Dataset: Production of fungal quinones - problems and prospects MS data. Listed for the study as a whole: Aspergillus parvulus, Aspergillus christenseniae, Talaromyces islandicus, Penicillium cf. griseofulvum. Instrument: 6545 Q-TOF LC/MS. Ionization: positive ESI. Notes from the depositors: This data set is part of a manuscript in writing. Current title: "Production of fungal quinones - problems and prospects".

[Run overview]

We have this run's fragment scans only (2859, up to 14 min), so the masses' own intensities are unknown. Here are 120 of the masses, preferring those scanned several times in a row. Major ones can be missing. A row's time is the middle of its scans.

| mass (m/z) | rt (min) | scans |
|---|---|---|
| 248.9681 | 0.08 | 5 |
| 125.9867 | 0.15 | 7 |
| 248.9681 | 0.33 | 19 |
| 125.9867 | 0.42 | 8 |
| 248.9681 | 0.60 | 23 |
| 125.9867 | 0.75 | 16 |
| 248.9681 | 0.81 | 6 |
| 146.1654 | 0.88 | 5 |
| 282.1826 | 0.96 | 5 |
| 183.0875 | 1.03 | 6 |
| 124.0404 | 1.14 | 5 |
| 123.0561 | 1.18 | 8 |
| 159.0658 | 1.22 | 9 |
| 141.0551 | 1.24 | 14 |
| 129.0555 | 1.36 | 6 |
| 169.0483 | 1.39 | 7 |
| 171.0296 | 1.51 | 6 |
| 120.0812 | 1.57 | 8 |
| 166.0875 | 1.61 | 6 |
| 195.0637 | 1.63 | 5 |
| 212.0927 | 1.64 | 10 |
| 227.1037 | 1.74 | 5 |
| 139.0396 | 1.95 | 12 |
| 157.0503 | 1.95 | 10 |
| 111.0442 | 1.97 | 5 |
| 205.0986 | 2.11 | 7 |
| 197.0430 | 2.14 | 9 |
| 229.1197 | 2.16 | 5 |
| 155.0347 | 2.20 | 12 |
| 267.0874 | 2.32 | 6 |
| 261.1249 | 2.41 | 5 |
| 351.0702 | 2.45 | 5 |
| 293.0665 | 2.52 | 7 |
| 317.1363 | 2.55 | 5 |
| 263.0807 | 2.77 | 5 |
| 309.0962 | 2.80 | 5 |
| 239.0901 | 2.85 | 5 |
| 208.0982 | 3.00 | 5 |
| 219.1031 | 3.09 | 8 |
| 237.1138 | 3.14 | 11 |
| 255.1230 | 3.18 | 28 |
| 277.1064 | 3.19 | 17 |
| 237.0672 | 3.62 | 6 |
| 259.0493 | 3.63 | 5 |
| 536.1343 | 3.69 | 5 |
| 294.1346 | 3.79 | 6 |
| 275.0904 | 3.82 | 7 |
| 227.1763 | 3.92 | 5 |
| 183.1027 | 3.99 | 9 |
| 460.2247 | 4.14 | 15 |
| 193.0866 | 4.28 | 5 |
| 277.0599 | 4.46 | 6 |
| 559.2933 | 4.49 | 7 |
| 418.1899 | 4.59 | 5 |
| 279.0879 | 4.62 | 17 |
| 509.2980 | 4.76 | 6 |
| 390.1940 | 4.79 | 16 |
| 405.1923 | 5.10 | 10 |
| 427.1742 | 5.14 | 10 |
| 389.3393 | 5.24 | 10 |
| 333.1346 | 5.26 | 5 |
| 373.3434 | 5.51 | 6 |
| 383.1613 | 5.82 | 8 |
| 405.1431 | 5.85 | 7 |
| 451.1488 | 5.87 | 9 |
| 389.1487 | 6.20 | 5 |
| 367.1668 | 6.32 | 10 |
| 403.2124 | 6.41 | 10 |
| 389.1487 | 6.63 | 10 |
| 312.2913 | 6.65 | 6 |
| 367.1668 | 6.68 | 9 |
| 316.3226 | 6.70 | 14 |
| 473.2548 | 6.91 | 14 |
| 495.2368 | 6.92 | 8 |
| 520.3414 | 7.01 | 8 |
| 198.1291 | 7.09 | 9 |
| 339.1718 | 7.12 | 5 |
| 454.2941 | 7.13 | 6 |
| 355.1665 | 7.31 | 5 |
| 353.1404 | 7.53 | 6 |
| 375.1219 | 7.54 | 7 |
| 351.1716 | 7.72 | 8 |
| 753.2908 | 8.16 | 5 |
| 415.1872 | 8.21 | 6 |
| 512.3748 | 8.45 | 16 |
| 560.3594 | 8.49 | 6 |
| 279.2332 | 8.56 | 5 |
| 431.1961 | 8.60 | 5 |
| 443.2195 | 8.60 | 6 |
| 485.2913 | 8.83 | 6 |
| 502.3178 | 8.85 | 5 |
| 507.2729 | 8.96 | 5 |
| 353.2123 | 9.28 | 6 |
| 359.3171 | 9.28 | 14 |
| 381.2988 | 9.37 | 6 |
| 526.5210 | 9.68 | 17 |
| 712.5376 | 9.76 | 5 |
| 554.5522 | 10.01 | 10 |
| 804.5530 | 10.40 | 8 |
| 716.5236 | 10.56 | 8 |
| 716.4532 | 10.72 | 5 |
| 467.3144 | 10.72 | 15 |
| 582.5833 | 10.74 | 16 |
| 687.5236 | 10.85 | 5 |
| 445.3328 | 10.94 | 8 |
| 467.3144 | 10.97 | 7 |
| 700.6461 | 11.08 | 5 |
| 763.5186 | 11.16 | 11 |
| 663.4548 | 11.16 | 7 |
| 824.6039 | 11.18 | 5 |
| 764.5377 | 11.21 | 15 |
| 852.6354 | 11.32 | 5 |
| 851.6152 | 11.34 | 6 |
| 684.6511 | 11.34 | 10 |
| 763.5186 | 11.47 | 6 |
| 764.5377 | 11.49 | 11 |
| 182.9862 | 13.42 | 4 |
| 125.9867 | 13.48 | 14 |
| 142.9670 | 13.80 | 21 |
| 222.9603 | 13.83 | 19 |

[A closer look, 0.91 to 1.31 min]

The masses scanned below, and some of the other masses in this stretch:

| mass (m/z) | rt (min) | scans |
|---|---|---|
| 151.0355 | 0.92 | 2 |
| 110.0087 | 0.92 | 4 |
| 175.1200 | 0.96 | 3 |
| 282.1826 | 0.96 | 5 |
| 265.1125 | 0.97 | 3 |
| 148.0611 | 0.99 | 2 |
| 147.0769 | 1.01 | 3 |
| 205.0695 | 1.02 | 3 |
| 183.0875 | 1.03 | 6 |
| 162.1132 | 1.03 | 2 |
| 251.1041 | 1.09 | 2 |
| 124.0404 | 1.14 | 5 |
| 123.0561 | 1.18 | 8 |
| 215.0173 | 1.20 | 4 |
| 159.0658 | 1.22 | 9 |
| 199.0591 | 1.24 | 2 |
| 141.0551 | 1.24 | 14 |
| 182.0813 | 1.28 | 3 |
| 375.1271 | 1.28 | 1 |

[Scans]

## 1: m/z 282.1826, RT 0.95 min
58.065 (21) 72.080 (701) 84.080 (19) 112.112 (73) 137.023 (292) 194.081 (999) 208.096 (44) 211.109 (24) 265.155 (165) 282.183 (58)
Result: Likely formula C14H23N3O3 ([M+H]+, ion C14H24N3O3+). Estimated probability 1.00.
Annotated peaks:
  282.183 = C14H24N3O3+ precursor
  265.155 = C14H21N2O3+ loss of NH3
  208.096 = C11H14NO3+ loss of C3H10N2
  194.081 = C10H12NO3+ loss of C4H12N2
  137.023 = C7H5O3+
  112.112 = C7H14N+
  72.080 = C4H10N+

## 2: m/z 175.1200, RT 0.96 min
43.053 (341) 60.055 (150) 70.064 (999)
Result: Likely Arginine, NC(N)=NCCCC(N)C(=O)O (C6H14N4O2, [M+H]+). Estimated probability 0.86. Class: Carboxylic acids and derivatives.
Candidates for C6H14N4O2 [M+H]+, with the chance of each:
  0.86 Arginine, NC(N)=NCCCC(N)C(=O)O
  0.14 none of these
Annotated peaks:
  70.064 = C4H8N+
  43.053 = C3H7+

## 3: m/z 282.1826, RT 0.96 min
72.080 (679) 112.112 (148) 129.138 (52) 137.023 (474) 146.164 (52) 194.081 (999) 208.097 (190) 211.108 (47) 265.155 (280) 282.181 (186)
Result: Likely formula C14H23N3O3 ([M+H]+, ion C14H24N3O3+). Estimated probability 1.00. Class: Benzene and substituted derivatives.
Annotated peaks:
  282.181 = C14H24N3O3+ precursor
  265.155 = C14H21N2O3+ loss of NH3
  211.108 = C10H15N2O3+ loss of C4H9N
  208.097 = C11H14NO3+ loss of C3H10N2
  194.081 = C10H12NO3+ loss of C4H12N2
  146.164 = C7H20N3+
  137.023 = C7H5O3+
  129.138 = C7H17N2+
  112.112 = C7H14N+
  72.080 = C4H10N+

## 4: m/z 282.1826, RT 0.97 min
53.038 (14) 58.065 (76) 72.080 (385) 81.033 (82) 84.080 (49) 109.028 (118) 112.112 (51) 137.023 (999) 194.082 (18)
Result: Likely formula C14H23N3O3 ([M+H]+, ion C14H24N3O3+). Estimated probability 0.99. Class: Benzene and substituted derivatives.
Candidates for C14H23N3O3 [M+H]+, with the chance of each:
  0.09 N-[3-(4-aminobutylamino)propyl]-2,3-dihydroxybenzamide, NCCCCNCCCNC(=O)c1cccc(O)c1O
  0.09 N-[3-(4-aminobutylamino)propyl]-3,4-dihydroxybenzamide, NCCCCNCCCNC(=O)c1ccc(O)c(O)c1
  0.06 NCCCCNCCCNC(=O)c1cc(O)ccc1O (in silico)
  0.03 NCCCNCCCCNC(=O)c1cc(O)ccc1O (in silico)
  0.73 none of these
Annotated peaks:
  137.023 = C7H5O3+
  112.112 = C7H14N+
  109.028 = C6H5O2+
  84.080 = C5H10N+
  81.033 = C5H5O+
  72.080 = C4H10N+
  58.065 = C3H8N+

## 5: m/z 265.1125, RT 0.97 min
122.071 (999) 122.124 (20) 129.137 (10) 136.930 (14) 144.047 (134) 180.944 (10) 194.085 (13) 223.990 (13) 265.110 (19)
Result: The ion is C12H17N4OS+. Estimated probability 1.00.
Annotated peaks:
  265.110 = C12H17N4OS+ precursor
  144.047 = C6H10NOS+
  122.071 = C6H8N3+

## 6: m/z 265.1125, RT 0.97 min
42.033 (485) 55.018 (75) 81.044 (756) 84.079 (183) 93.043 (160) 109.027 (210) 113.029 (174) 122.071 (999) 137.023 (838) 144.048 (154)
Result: The ion is C12H17N4OS+. Estimated probability 1.00. Class: Diazines.
Annotated peaks:
  144.048 = C6H10NOS+
  122.071 = C6H8N3+
  109.027 = C4H3N3O+•
  81.044 = C4H5N2+
  55.018 = C3H3O+
  42.033 = C2H4N+

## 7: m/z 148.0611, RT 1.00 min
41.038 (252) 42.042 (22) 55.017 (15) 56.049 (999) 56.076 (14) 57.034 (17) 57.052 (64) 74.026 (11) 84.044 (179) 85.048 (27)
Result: The ion is C5H10NO4+. Estimated probability 1.00. Class: Carboxylic acids and derivatives.
Annotated peaks:
  84.044 = C4H6NO+ loss of CH2O2 + H2O
  56.049 = C3H6N+ loss of C2H4O4
  41.038 = C3H5+

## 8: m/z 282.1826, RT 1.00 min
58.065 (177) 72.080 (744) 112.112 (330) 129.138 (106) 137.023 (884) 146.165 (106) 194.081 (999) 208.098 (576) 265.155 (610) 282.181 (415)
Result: Likely formula C14H23N3O3 ([M+H]+, ion C14H24N3O3+). Estimated probability 0.99.
Annotated peaks:
  282.181 = C14H24N3O3+ precursor
  265.155 = C14H21N2O3+ loss of NH3
  208.098 = C11H14NO3+ loss of C3H10N2
  194.081 = C10H12NO3+ loss of C4H12N2
  146.165 = C7H20N3+
  137.023 = C7H5O3+
  129.138 = C7H17N2+
  112.112 = C7H14N+
  72.080 = C4H10N+
  58.065 = C3H8N+

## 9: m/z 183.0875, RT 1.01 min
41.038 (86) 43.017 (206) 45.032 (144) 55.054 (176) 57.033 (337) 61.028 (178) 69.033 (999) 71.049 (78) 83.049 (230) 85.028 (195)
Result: Formula C6H14O6, ion [M+H]+. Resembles Mannitol (OCC(O)C(O)C(O)C(O)CO) but not peak for peak; possibly an isomer.
Annotated peaks:
  85.028 = C4H5O2+
  83.049 = C5H7O+
  71.049 = C4H7O+
  69.033 = C4H5O+
  61.028 = C2H5O2+
  57.033 = C3H5O+
  55.054 = C4H7+

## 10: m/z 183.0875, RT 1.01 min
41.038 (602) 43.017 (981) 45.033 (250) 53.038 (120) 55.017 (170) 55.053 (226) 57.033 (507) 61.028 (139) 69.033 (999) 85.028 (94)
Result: C6H14O6, [M+H]+: Mannitol or an isomer (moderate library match). OCC(O)C(O)C(O)C(O)CO.
Annotated peaks:
  85.028 = C4H5O2+
  69.033 = C4H5O+
  61.028 = C2H5O2+
  57.033 = C3H5O+
  55.053 = C4H7+
  55.017 = C3H3O+
  53.038 = C4H5+
  45.033 = C2H5O+
  43.017 = C2H3O+
  41.038 = C3H5+

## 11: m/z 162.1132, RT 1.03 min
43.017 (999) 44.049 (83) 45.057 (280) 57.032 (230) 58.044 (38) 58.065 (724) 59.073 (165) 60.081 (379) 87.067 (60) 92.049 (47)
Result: The ion is C7H16NO3+. Estimated probability 1.00.
Annotated peaks:
  92.049 = C6H6N+
  60.081 = C3H10N+
  58.065 = C3H8N+
  57.032 = C3H5O+
  44.049 = C2H6N+
  43.017 = C2H3O+

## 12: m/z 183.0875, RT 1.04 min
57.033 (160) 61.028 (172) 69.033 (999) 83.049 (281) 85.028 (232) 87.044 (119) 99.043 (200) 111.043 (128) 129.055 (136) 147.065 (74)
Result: Tentative: Mannitol (C6H14O6, [M+H]+), OCC(O)C(O)C(O)C(O)CO, or a close isomer.
Annotated peaks:
  147.065 = C6H11O4+ loss of 2 H2O
  129.055 = C6H9O3+ loss of 3 H2O
  111.043 = C6H7O2+
  99.043 = C5H7O2+
  87.044 = C4H7O2+
  85.028 = C4H5O2+
  83.049 = C5H7O+
  69.033 = C4H5O+
  61.028 = C2H5O2+
  57.033 = C3H5O+

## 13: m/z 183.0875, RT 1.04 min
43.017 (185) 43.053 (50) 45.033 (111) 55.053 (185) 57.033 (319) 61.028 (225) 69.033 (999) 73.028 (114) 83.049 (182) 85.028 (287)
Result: C6H14O6, [M+H]+: Mannitol or an isomer (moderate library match). OCC(O)C(O)C(O)C(O)CO.
Annotated peaks:
  85.028 = C4H5O2+
  83.049 = C5H7O+
  73.028 = C3H5O2+
  69.033 = C4H5O+
  61.028 = C2H5O2+
  57.033 = C3H5O+
  55.053 = C4H7+

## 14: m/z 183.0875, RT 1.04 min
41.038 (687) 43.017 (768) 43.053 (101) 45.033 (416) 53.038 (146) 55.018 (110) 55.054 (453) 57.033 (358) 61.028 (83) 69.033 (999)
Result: Formula C6H14O6, ion [M+H]+. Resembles Mannitol (OCC(O)C(O)C(O)C(O)CO) but not peak for peak; possibly an isomer.
Annotated peaks:
  69.033 = C4H5O+
  61.028 = C2H5O2+
  57.033 = C3H5O+
  55.054 = C4H7+
  55.018 = C3H3O+
  53.038 = C4H5+
  45.033 = C2H5O+
  43.053 = C3H7+
  43.017 = C2H3O+
  41.038 = C3H5+

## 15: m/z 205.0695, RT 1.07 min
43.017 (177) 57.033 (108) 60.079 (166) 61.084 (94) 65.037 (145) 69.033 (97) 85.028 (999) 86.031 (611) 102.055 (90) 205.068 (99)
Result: Elutes with scan 9, and the two masses fit one molecule, C6H14O6, as [M+H]+ there and [M+Na]+ here. Likely Mannitol, OCC(O)C(O)C(O)C(O)CO or a close isomer (C6H14O6, [M+Na]+). Estimated probability 0.79.
Annotated peaks:
  205.068 = C6H14NaO6+ precursor
  85.028 = C4H5O2+
  69.033 = C4H5O+
  57.033 = C3H5O+
  43.017 = C2H3O+

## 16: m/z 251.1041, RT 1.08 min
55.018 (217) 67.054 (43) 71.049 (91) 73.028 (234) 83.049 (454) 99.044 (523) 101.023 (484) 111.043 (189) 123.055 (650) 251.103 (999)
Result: Best ion formula, uncertain: C12H15N2O4+. Estimated probability 0.79.
Candidates for C12H15N2O4 [M]+, with the chance of each:
  0.20 NC(=O)c1ccc[n+](CCC(=O)CCC(=O)O)c1 (in silico)
  0.80 none of these
Annotated peaks:
  251.103 = C12H15N2O4+ precursor
  123.055 = C6H7N2O+
  111.043 = C6H7O2+
  101.023 = C4H5O3+
  99.044 = C5H7O2+
  83.049 = C5H7O+
  73.028 = C3H5O2+
  71.049 = C4H7O+
  67.054 = C5H7+
  55.018 = C3H3O+

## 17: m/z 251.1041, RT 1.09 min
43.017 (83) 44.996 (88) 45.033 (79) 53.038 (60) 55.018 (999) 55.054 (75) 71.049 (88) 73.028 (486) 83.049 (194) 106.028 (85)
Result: Likely formula C12H14N2O4 ([M+H]+, ion C12H15N2O4+). Estimated probability 0.74.
Annotated peaks:
  106.028 = C6H4NO+
  83.049 = C5H7O+
  73.028 = C3H5O2+
  71.049 = C4H7O+
  55.054 = C4H7+
  55.018 = C3H3O+
  53.038 = C4H5+
  45.033 = C2H5O+
  44.996 = CHO2+
  43.017 = C2H3O+

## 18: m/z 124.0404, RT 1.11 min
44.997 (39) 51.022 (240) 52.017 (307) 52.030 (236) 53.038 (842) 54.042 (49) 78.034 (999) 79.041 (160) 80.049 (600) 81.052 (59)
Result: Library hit: nicotinic acid; C6H5NO2; [M+H]+; O=C(O)c1cccnc1.
Annotated peaks:
  80.049 = C5H6N+ loss of CO2
  79.041 = C5H5N+•
  78.034 = C5H4N+ loss of CH2O2
  53.038 = C4H5+ loss of C2HNO2
  52.017 = C3H2N+ loss of C3H4O2
  51.022 = C4H3+ loss of C2H3NO2
  44.997 = CHO2+ loss of C5H5N

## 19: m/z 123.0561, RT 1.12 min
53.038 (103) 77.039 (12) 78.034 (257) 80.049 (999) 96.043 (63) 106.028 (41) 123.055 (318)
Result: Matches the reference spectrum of Nicotinamide. Formula C6H6N2O, ion [M+H]+, structure N=C(O)c1cccnc1.
Annotated peaks:
  123.055 = C6H7N2O+ precursor
  106.028 = C6H4NO+ loss of NH3
  96.043 = C5H6NO+ loss of HCN
  80.049 = C5H6N+ loss of HNCO
  78.034 = C5H4N+ loss of CH3NO
  53.038 = C4H5+ loss of C2H2N2O

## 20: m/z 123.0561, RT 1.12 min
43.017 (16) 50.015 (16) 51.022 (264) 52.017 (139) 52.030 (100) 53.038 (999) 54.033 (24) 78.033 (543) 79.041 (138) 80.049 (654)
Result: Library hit: Nicotinamide; C6H6N2O; [M+H]+; N=C(O)c1cccnc1.
Annotated peaks:
  80.049 = C5H6N+ loss of HNCO
  78.033 = C5H4N+ loss of CH3NO
  53.038 = C4H5+ loss of C2H2N2O
  52.017 = C3H2N+ loss of C3H5NO
  51.022 = C4H3+ loss of C2H4N2O

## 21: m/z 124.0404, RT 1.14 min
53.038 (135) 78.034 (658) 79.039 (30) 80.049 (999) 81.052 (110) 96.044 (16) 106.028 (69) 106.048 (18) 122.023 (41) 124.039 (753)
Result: nicotinic acid, C6H5NO2, [M+H]+, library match (level 2). SMILES O=C(O)c1cccnc1.
Annotated peaks:
  124.039 = C6H6NO2+ precursor
  106.028 = C6H4NO+ loss of H2O
  80.049 = C5H6N+ loss of CO2
  78.034 = C5H4N+ loss of CH2O2
  53.038 = C4H5+ loss of C2HNO2

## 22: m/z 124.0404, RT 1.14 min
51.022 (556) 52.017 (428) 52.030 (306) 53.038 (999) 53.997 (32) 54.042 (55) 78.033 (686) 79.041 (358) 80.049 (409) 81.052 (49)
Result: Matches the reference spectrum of nicotinic acid. Formula C6H5NO2, ion [M+H]+, structure O=C(O)c1cccnc1.
Annotated peaks:
  80.049 = C5H6N+ loss of CO2
  79.041 = C5H5N+•
  78.033 = C5H4N+ loss of CH2O2
  53.038 = C4H5+ loss of C2HNO2
  52.017 = C3H2N+ loss of C3H4O2
  51.022 = C4H3+ loss of C2H3NO2

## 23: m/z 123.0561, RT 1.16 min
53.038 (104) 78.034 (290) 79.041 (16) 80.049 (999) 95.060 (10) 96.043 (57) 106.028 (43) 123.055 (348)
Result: Neutral formula C6H6N2O ([M+H]+); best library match Nicotinamide, SMILES N=C(O)c1cccnc1.
Annotated peaks:
  123.055 = C6H7N2O+ precursor
  106.028 = C6H4NO+ loss of NH3
  96.043 = C5H6NO+ loss of HCN
  80.049 = C5H6N+ loss of HNCO
  78.034 = C5H4N+ loss of CH3NO
  53.038 = C4H5+ loss of C2H2N2O

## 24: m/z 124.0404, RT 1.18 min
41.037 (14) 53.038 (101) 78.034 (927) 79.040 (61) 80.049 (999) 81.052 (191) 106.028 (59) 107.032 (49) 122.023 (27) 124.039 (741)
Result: nicotinic acid, C6H5NO2, [M+H]+, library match (level 2). SMILES O=C(O)c1cccnc1 Ambiguous: Isonicotinic acid (O=C(O)c1ccncc1) fits too.
Annotated peaks:
  124.039 = C6H6NO2+ precursor
  106.028 = C6H4NO+ loss of H2O
  80.049 = C5H6N+ loss of CO2
  78.034 = C5H4N+ loss of CH2O2
  53.038 = C4H5+ loss of C2HNO2

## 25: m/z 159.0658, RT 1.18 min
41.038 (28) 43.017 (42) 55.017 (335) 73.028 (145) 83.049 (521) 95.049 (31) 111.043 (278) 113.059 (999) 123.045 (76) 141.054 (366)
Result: The ion is C7H11O4+. Estimated probability 1.00.
Annotated peaks:
  141.054 = C7H9O3+ loss of H2O
  123.045 = C7H7O2+ loss of 2 H2O
  113.059 = C6H9O2+ loss of CH2O2
  111.043 = C6H7O2+ loss of CH4O2
  83.049 = C5H7O+ loss of C2H4O3
  73.028 = C3H5O2+ loss of C4H6O2
  55.017 = C3H3O+
  43.017 = C2H3O+

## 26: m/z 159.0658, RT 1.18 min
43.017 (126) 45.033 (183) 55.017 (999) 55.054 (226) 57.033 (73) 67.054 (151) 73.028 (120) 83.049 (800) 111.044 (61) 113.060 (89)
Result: Likely formula C7H10O4 ([M+H]+, ion C7H11O4+). Estimated probability 0.83.
Annotated peaks:
  113.060 = C6H9O2+ loss of CH2O2
  111.044 = C6H7O2+ loss of CH4O2
  83.049 = C5H7O+ loss of C2H4O3
  73.028 = C3H5O2+ loss of C4H6O2
  67.054 = C5H7+ loss of C2H4O4
  57.033 = C3H5O+
  55.054 = C4H7+
  55.017 = C3H3O+
  45.033 = C2H5O+
  43.017 = C2H3O+

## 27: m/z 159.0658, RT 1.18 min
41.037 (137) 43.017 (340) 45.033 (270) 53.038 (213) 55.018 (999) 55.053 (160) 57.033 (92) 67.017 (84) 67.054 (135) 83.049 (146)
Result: Likely formula C7H10O4 ([M+H]+, ion C7H11O4+). Estimated probability 0.86.
Annotated peaks:
  83.049 = C5H7O+ loss of C2H4O3
  67.054 = C5H7+ loss of C2H4O4
  67.017 = C4H3O+ loss of C3H8O3
  57.033 = C3H5O+
  55.053 = C4H7+
  55.018 = C3H3O+
  53.038 = C4H5+
  45.033 = C2H5O+
  43.017 = C2H3O+
  41.037 = C3H5+

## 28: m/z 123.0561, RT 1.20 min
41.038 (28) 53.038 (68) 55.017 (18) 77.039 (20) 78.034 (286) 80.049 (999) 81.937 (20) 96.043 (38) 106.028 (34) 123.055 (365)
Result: [M+H]+ of Nicotinamide (C6H6N2O); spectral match. N=C(O)c1cccnc1.
Annotated peaks:
  123.055 = C6H7N2O+ precursor
  106.028 = C6H4NO+ loss of NH3
  96.043 = C5H6NO+ loss of HCN
  80.049 = C5H6N+ loss of HNCO
  78.034 = C5H4N+ loss of CH3NO
  53.038 = C4H5+ loss of C2H2N2O

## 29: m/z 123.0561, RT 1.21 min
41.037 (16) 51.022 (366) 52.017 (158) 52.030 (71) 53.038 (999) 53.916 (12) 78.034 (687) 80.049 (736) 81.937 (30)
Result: [M+H]+, C6H6N2O, N=C(O)c1cccnc1, Nicotinamide [level 2].
Annotated peaks:
  80.049 = C5H6N+ loss of HNCO
  78.034 = C5H4N+ loss of CH3NO
  53.038 = C4H5+ loss of C2H2N2O
  52.017 = C3H2N+ loss of C3H5NO
  51.022 = C4H3+ loss of C2H4N2O

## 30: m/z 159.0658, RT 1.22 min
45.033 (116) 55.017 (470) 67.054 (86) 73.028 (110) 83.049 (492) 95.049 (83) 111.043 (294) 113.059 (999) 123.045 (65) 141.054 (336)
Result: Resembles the [M+H]+ spectrum of adipic acid (O=C(O)CCCCC(=O)O, m/z 147.0652); the precursor differs by +C. Likely C7H10O4, observed as [M+H]+. Treat the relationship as a lead only.
Annotated peaks:
  141.054 = C7H9O3+ loss of H2O
  123.045 = C7H7O2+ loss of 2 H2O
  113.059 = C6H9O2+ loss of CH2O2
  111.043 = C6H7O2+ loss of CH4O2
  95.049 = C6H7O+ loss of CH2O2 + H2O
  83.049 = C5H7O+ loss of C2H4O3
  67.054 = C5H7+ loss of C2H4O4

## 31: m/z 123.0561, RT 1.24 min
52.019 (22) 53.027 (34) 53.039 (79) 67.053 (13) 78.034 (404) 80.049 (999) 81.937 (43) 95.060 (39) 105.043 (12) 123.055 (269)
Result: The ion is C6H7N2O+. Estimated probability 1.00.
Annotated peaks:
  123.055 = C6H7N2O+ precursor
  80.049 = C5H6N+ loss of HNCO
  78.034 = C5H4N+ loss of CH3NO
  53.039 = C4H5+ loss of C2H2N2O

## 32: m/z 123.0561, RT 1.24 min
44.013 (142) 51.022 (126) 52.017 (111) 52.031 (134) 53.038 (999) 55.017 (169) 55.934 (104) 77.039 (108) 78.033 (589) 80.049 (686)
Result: [M+H]+ of C6H6N2O. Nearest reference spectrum Nicotinamide, N=C(O)c1cccnc1; the fit is partial, so an isomer is as likely.
Annotated peaks:
  80.049 = C5H6N+ loss of HNCO
  78.033 = C5H4N+ loss of CH3NO
  53.038 = C4H5+ loss of C2H2N2O
  51.022 = C4H3+ loss of C2H4N2O

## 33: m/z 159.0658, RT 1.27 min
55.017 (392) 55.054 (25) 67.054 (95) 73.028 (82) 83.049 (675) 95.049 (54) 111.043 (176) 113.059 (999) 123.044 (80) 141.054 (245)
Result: The ion is C7H11O4+. Estimated probability 1.00.
Annotated peaks:
  141.054 = C7H9O3+ loss of H2O
  123.044 = C7H7O2+ loss of 2 H2O
  113.059 = C6H9O2+ loss of CH2O2
  111.043 = C6H7O2+ loss of CH4O2
  95.049 = C6H7O+ loss of CH2O2 + H2O
  83.049 = C5H7O+ loss of C2H4O3
  73.028 = C3H5O2+ loss of C4H6O2
  67.054 = C5H7+ loss of C2H4O4
  55.017 = C3H3O+

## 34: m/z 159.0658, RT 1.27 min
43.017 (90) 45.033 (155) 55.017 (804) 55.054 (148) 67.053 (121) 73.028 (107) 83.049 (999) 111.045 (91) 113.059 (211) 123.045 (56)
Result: The ion is C7H11O4+. Estimated probability 0.99.
Annotated peaks:
  113.059 = C6H9O2+ loss of CH2O2
  111.045 = C6H7O2+ loss of CH4O2
  83.049 = C5H7O+ loss of C2H4O3
  73.028 = C3H5O2+ loss of C4H6O2
  67.053 = C5H7+ loss of C2H4O4
  55.054 = C4H7+
  55.017 = C3H3O+
  45.033 = C2H5O+
  43.017 = C2H3O+

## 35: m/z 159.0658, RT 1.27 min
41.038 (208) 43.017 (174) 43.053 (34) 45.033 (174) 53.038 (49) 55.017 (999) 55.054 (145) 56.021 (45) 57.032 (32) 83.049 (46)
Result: The ion is C7H11O4+. Estimated probability 0.99.
Annotated peaks:
  83.049 = C5H7O+ loss of C2H4O3
  55.054 = C4H7+
  55.017 = C3H3O+
  53.038 = C4H5+
  45.033 = C2H5O+
  43.017 = C2H3O+
  41.038 = C3H5+

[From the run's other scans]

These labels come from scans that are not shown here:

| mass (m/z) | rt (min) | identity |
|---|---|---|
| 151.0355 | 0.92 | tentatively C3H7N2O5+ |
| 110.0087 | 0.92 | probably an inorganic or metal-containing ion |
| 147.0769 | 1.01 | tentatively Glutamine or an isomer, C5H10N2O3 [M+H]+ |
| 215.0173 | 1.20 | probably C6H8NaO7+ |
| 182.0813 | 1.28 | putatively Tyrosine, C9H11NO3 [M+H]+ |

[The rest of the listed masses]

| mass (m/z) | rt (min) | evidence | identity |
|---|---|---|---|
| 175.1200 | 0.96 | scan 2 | likely Arginine, C6H14N4O2 [M+H]+ |
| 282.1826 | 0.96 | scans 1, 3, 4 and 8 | probably C14H23N3O3 [M+H]+ |
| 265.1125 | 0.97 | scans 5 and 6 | C12H17N4OS+ |
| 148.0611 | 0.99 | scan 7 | C5H10NO4+ |
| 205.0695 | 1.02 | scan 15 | likely Mannitol or an isomer, C6H14O6 [M+Na]+ |
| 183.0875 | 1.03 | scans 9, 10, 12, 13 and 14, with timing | probably [M+H]+ of the molecule that gives 205.0695 (likely Mannitol or an isomer) |
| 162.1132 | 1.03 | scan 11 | C7H16NO3+ |
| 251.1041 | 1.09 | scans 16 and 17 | probably C12H14N2O4 [M+H]+ |
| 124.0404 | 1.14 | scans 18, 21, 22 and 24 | putatively nicotinic acid, C6H5NO2 [M+H]+ |
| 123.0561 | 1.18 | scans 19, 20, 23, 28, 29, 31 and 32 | putatively Nicotinamide, C6H6N2O [M+H]+ |
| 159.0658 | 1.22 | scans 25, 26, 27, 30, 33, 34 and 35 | probably C7H10O4 [M+H]+ |
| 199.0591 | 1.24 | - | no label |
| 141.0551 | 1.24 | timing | probably [M+H-H2O]+ of the molecule that gives 159.0658 (C7H10O4) |
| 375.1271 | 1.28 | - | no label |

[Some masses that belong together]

- At 1.02 min, 2 masses probably come from one molecule, likely Mannitol or an isomer (C6H14O6): 205.0695 [M+Na]+ and 183.0875 [M+H]+.
- At 1.22 min, 2 masses probably come from one molecule, C7H10O4: 159.0658 [M+H]+ and 141.0551 [M+H-H2O]+.